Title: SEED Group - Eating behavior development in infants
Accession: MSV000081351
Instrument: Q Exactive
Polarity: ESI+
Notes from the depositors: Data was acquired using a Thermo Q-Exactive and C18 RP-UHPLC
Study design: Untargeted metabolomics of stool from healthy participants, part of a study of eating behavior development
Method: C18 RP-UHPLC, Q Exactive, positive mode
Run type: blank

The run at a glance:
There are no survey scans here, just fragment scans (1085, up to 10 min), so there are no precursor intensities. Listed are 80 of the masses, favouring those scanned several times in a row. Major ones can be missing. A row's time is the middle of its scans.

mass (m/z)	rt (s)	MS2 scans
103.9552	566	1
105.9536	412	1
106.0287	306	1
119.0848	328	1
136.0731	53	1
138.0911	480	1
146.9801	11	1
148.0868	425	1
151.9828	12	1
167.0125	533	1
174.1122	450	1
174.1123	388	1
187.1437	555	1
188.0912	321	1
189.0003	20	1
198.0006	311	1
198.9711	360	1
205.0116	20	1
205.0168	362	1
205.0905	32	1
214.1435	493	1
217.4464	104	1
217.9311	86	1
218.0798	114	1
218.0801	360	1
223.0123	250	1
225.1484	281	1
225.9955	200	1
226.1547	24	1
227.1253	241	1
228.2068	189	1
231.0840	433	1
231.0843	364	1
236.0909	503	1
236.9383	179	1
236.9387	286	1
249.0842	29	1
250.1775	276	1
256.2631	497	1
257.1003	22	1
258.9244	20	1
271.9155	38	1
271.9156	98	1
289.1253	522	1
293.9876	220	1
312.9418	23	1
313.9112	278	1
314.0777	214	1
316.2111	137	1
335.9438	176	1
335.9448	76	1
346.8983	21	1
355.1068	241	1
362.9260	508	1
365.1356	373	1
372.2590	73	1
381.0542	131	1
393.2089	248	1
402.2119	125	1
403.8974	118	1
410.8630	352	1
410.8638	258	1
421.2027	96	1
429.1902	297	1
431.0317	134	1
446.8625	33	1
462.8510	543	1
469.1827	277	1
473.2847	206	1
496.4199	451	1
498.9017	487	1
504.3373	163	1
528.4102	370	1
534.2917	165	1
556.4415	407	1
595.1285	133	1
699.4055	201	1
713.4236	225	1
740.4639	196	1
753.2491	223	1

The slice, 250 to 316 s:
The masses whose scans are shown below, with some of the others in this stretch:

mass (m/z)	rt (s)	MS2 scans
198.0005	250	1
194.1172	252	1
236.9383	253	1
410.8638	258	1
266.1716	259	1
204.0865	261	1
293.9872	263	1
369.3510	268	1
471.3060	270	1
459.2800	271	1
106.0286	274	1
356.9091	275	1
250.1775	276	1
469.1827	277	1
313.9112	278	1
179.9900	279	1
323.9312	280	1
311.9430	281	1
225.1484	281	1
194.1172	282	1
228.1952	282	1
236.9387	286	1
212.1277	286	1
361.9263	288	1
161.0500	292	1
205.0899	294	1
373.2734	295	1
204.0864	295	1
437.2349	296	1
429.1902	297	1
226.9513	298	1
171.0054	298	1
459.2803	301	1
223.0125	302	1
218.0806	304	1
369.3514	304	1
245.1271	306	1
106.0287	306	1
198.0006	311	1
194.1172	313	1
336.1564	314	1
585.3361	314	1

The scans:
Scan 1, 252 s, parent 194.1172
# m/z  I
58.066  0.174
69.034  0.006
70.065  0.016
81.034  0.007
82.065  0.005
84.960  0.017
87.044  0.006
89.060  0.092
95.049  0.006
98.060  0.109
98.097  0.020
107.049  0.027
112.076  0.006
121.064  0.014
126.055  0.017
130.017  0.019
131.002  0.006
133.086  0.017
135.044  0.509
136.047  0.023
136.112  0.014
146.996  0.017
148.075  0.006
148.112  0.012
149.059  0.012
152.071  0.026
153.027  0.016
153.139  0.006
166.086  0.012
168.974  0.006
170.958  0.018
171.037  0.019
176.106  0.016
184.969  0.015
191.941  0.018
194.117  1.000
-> The ion is C11H16NO2+.
Candidates for C11H16NO2 [M]+, with the chance of each:
C[N+](C)(C)CC(=O)c1ccc(O)cc1 (in silico) (0.06)
(4-carboxyphenyl)methyl-trimethylazanium, C[N+](C)(C)Cc1ccc(C(=O)O)cc1 (0.04)
not listed (0.90)
Peaks:
58.066: C3H8N+
98.060: C5H8NO+ (C6H8O lost)
107.049: C7H7O+ (C4H9NO lost)
135.044: C8H7O2+ (C3H9N lost)
152.071: C8H10NO2+ (C3H6 lost)
194.117: C11H16NO2+ precursor

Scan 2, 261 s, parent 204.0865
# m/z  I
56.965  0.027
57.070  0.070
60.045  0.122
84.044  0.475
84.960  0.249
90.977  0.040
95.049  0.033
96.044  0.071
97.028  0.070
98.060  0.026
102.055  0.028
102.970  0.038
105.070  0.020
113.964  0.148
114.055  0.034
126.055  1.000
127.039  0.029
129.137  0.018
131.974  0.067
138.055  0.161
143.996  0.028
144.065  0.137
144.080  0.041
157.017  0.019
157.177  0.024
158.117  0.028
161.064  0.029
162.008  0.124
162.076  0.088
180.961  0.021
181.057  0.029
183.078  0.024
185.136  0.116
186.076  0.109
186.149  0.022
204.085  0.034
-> The ion is C8H14NO5+.
Peaks:
57.070: C4H9+
60.045: C2H6NO+
84.044: C4H6NO+
96.044: C5H6NO+
97.028: C5H5O2+
126.055: C6H8NO2+ (C2H6O3 lost)
138.055: C7H8NO2+
144.065: C6H10NO3+ (C2H4O2 lost)
162.076: C6H12NO4+ (C2H2O lost)
186.076: C8H12NO4+ (H2O lost)
204.085: C8H14NO5+ precursor

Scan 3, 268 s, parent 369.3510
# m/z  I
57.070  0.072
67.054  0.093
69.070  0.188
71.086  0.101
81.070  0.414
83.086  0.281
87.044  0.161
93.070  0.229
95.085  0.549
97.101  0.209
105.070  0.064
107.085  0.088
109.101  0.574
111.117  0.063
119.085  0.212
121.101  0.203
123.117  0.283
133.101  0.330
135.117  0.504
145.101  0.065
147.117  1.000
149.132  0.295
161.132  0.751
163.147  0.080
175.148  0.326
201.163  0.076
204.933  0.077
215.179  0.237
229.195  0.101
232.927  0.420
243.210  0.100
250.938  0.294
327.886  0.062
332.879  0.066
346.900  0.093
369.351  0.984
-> The ion is C27H45+. Class: Steroids and steroid derivatives.
Peaks:
57.070: C4H9+
67.054: C5H7+
69.070: C5H9+
71.086: C5H11+
81.070: C6H9+
83.086: C6H11+
93.070: C7H9+
95.085: C7H11+
97.101: C7H13+
105.070: C8H9+
107.085: C8H11+
109.101: C8H13+
111.117: C8H15+
119.085: C9H11+
121.101: C9H13+
123.117: C9H15+
133.101: C10H13+
135.117: C10H15+
145.101: C11H13+
147.117: C11H15+
149.132: C11H17+
161.132: C12H17+
163.147: C12H19+
175.148: C13H19+
201.163: C15H21+
215.179: C16H23+
229.195: C17H25+
243.210: C18H27+
369.351: C27H45+ precursor

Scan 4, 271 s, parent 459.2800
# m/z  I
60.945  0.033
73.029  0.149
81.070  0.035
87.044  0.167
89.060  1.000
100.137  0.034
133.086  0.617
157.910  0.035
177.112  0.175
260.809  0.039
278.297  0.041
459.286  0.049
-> [M+H]+ of C20H42O11: decaethylene glycol, OCCOCCOCCOCCOCCOCCOCCOCCOCCOCCO. Class: Organooxygen compounds.
Candidates for C20H42O11 [M+H]+, with the chance of each:
decaethylene glycol, OCCOCCOCCOCCOCCOCCOCCOCCOCCOCCO (0.91)
not listed (0.09)
Peaks:
73.029: C3H5O2+
87.044: C4H7O2+
89.060: C4H9O2+ (*CCOCCO)
133.086: C6H13O3+ (*CCOCCOCCO)
177.112: C8H17O4+ (*CCOCCOCCOCCO)

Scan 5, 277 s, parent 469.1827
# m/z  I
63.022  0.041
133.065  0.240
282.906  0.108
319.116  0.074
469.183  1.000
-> The ion is C24H30NaO8+.
Candidates for C24H30O8 [M+Na]+, with the chance of each:
CC=Cc1cc(OC)c(OC(C)C(OC(C)=O)c2cc(OC)c(O)c(OC)c2)c(OC)c1 (0.10)
not listed (0.90)
Peaks:
63.022: C5H3+
133.065: C9H9O+
319.116: C15H20NaO6+
469.183: C24H30NaO8+ precursor

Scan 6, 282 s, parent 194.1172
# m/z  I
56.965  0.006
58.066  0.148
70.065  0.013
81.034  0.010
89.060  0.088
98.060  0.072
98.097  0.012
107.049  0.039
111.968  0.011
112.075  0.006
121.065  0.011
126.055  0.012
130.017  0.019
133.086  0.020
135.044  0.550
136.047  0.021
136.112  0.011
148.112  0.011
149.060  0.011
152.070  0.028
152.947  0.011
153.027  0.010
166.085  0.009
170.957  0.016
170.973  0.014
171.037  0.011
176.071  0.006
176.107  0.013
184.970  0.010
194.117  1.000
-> The ion is C11H16NO2+.
Candidates for C11H16NO2 [M]+, with the chance of each:
C[N+](C)(C)CC(=O)c1ccc(O)cc1 (in silico) (0.06)
(4-carboxyphenyl)methyl-trimethylazanium, C[N+](C)(C)Cc1ccc(C(=O)O)cc1 (0.04)
not listed (0.90)
Peaks:
58.066: C3H8N+
98.060: C5H8NO+ (C6H8O lost)
107.049: C7H7O+ (C4H9NO lost)
135.044: C8H7O2+ (C3H9N lost)
152.070: C8H10NO2+ (C3H6 lost)
194.117: C11H16NO2+ precursor

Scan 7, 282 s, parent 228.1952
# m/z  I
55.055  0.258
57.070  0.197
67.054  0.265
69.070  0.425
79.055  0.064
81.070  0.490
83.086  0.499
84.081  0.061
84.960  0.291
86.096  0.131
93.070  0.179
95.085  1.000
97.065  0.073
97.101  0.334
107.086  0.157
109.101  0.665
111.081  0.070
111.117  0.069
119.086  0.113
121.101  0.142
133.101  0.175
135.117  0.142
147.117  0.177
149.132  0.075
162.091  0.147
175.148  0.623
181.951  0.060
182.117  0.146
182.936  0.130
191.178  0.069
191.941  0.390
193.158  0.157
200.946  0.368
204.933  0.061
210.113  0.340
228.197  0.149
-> The ion is C13H26NO2+.
Peaks:
55.055: C4H7+
57.070: C4H9+
67.054: C5H7+
69.070: C5H9+
79.055: C6H7+
81.070: C6H9+
83.086: C6H11+
84.081: C5H10N+
86.096: C5H12N+
93.070: C7H9+
95.085: C7H11+
97.065: C6H9O+
97.101: C7H13+
107.086: C8H11+
109.101: C8H13+
111.081: C7H11O+
111.117: C8H15+
119.086: C9H11+
121.101: C9H13+
133.101: C10H13+
135.117: C10H15+
147.117: C11H15+
149.132: C11H17+
175.148: C13H19+ (2 H2O + NH3 lost)
193.158: C13H21O+ (H2O + NH3 lost)
228.197: C13H26NO2+ precursor

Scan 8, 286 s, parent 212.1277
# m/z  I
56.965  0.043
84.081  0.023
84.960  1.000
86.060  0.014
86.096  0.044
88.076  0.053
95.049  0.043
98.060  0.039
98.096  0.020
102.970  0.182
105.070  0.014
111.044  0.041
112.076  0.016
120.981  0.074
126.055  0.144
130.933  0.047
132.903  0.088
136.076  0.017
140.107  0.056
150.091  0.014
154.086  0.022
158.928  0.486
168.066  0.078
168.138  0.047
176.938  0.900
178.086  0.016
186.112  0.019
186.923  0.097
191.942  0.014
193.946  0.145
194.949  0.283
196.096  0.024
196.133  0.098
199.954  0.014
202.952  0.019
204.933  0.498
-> Ion formula probably C11H18NO3+. A better scan would help confirm this. Much of the strong signal is not assigned to this ion.

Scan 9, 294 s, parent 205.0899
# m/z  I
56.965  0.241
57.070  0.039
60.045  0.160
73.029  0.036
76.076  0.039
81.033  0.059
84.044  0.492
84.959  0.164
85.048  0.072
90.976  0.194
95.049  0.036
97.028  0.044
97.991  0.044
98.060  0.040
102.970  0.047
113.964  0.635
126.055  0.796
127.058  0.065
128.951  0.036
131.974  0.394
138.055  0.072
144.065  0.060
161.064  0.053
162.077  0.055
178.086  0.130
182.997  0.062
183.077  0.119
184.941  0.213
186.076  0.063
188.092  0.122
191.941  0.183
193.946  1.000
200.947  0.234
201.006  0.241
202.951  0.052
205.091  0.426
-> The ion is C8H14NO5+. What was isolated is the M+1 isotope of that ion.

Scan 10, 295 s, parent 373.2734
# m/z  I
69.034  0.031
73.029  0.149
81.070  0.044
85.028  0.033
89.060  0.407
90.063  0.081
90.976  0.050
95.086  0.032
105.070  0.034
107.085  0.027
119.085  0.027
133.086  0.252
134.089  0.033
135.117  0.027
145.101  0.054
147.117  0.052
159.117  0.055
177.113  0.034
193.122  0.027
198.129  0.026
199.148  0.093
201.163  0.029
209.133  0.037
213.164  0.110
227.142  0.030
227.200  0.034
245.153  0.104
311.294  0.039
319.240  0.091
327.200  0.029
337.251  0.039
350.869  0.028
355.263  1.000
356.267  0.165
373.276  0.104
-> [M+H-2H2O]+ of C24H40O5; probably cholic acid, CC(CCC(=O)O)C1CCC2C3C(O)CC4CC(O)CCC4(C)C3CC(O)C12C or a near isomer.
Peaks:
73.029: C3H5O2+
81.070: C6H9+
145.101: C11H13+
147.117: C11H15+
159.117: C12H15+
199.148: C15H19+
213.164: C16H21+
245.153: C16H21O2+
355.263: C24H35O2+ (H2O lost)
373.276: C24H37O3+ precursor

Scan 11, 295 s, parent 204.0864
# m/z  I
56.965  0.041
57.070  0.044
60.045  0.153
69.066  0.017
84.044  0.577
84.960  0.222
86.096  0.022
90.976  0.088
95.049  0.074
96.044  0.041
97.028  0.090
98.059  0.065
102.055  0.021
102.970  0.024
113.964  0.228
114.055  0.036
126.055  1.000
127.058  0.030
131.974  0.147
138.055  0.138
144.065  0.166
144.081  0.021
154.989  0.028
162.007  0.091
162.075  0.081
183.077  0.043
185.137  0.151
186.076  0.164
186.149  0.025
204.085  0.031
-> The ion is C8H14NO5+.
Peaks:
57.070: C4H9+
60.045: C2H6NO+
84.044: C4H6NO+
95.049: C6H7O+
96.044: C5H6NO+
97.028: C5H5O2+
98.059: C5H8NO+
126.055: C6H8NO2+ (C2H6O3 lost)
138.055: C7H8NO2+
144.065: C6H10NO3+ (C2H4O2 lost)
162.075: C6H12NO4+ (C2H2O lost)
186.076: C8H12NO4+ (H2O lost)
204.085: C8H14NO5+ precursor

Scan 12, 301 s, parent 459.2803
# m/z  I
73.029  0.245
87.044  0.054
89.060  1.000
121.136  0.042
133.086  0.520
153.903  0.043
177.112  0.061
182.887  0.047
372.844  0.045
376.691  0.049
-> [M+H]+ of C20H42O11: decaethylene glycol, OCCOCCOCCOCCOCCOCCOCCOCCOCCOCCO.
Candidates for C20H42O11 [M+H]+, with the chance of each:
decaethylene glycol, OCCOCCOCCOCCOCCOCCOCCOCCOCCOCCO (0.91)
not listed (0.09)
Peaks:
73.029: C3H5O2+
87.044: C4H7O2+
89.060: C4H9O2+ (*CCOCCO)
133.086: C6H13O3+ (*CCOCCOCCO)
177.112: C8H17O4+ (*CCOCCOCCOCCO)

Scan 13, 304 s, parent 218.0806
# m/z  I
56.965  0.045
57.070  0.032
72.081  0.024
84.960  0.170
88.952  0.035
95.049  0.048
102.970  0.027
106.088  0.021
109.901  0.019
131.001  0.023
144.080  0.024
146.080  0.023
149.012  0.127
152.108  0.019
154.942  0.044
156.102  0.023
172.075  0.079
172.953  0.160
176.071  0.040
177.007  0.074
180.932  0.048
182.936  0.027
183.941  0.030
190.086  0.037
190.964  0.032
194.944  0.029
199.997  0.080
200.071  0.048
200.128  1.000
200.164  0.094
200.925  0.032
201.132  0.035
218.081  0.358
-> Ion formula probably C12H12NO3+. May be an in-source fragment.

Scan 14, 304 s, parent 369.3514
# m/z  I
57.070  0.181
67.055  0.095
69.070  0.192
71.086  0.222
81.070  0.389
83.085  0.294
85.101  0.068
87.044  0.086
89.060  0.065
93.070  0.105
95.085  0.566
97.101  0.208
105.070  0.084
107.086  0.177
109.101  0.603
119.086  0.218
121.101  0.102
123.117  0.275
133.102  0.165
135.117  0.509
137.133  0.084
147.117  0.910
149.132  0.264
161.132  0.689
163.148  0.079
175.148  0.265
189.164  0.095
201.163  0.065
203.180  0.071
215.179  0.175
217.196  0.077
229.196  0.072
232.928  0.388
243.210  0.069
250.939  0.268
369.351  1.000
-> The ion is C27H45+. Class: Steroids and steroid derivatives.
Peaks:
57.070: C4H9+
67.055: C5H7+
69.070: C5H9+
71.086: C5H11+
81.070: C6H9+
83.085: C6H11+
85.101: C6H13+
93.070: C7H9+
95.085: C7H11+
97.101: C7H13+
105.070: C8H9+
107.086: C8H11+
109.101: C8H13+
119.086: C9H11+
121.101: C9H13+
123.117: C9H15+
133.102: C10H13+
135.117: C10H15+
137.133: C10H17+
147.117: C11H15+
149.132: C11H17+
161.132: C12H17+
163.148: C12H19+
175.148: C13H19+
189.164: C14H21+
201.163: C15H21+
203.180: C15H23+
215.179: C16H23+
217.196: C16H25+
229.196: C17H25+
243.210: C18H27+
369.351: C27H45+ precursor

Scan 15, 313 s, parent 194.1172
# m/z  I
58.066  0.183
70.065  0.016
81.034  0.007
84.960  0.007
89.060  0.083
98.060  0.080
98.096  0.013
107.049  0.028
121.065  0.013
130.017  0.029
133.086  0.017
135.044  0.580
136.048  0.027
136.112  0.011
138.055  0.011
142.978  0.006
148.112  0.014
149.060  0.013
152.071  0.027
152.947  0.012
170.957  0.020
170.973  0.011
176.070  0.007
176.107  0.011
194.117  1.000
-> The ion is C11H16NO2+.
Candidates for C11H16NO2 [M]+, with the chance of each:
C[N+](C)(C)CC(=O)c1ccc(O)cc1 (in silico) (0.06)
(4-carboxyphenyl)methyl-trimethylazanium, C[N+](C)(C)Cc1ccc(C(=O)O)cc1 (0.04)
not listed (0.90)
Peaks:
58.066: C3H8N+
98.060: C5H8NO+ (C6H8O lost)
107.049: C7H7O+ (C4H9NO lost)
135.044: C8H7O2+ (C3H9N lost)
152.071: C8H10NO2+ (C3H6 lost)
194.117: C11H16NO2+ precursor

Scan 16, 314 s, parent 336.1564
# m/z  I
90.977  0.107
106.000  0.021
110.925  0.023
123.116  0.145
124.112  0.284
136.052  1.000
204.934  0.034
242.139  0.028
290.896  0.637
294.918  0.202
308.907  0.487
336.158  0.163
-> Fragments with one fitting formula: 124.112 C8H14N+, 123.116 C9H15+. No confident formula. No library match.

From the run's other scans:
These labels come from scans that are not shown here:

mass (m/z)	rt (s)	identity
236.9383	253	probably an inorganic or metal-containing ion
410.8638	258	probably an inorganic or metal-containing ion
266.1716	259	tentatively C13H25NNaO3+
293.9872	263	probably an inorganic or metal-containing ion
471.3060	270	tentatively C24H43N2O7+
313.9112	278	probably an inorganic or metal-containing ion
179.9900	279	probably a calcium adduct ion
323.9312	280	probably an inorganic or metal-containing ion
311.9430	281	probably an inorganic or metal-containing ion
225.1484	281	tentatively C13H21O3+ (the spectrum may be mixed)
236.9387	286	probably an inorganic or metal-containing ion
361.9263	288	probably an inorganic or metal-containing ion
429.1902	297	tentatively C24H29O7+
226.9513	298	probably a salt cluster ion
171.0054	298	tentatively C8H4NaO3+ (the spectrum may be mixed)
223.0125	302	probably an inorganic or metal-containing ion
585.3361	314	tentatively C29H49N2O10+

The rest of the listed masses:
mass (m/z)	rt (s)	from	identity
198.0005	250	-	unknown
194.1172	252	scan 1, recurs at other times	C11H16NO2+ (perhaps background, or a peak's tail)
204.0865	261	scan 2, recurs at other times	C8H14NO5+ (perhaps background, or a peak's tail)
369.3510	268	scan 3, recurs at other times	C27H45+ (perhaps background, or a peak's tail)
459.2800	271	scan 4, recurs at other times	decaethylene glycol, C20H42O11 [M+H]+, usually a lab contaminant (perhaps background, or a peak's tail)
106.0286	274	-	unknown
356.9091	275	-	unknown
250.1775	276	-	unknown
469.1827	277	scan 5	C24H30NaO8+
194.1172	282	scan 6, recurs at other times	C11H16NO2+ (perhaps background, or a peak's tail)
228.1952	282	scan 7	C13H26NO2+
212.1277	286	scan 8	tentatively C11H18NO3+ (the spectrum may be mixed)
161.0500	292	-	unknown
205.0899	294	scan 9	perhaps an isotope peak of C8H14NO5+
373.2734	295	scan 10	likely cholic acid or an isomer, C24H40O5 [M+H-2H2O]+
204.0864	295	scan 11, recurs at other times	C8H14NO5+ (perhaps background, or a peak's tail)
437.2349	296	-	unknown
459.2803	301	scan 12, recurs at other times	decaethylene glycol, C20H42O11 [M+H]+, usually a lab contaminant (perhaps background, or a peak's tail)
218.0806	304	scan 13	tentatively C12H12NO3+
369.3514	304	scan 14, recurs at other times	C27H45+ (perhaps background, or a peak's tail)
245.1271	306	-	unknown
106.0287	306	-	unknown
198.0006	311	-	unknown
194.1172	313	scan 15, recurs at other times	C11H16NO2+ (perhaps background, or a peak's tail)
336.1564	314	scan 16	unknown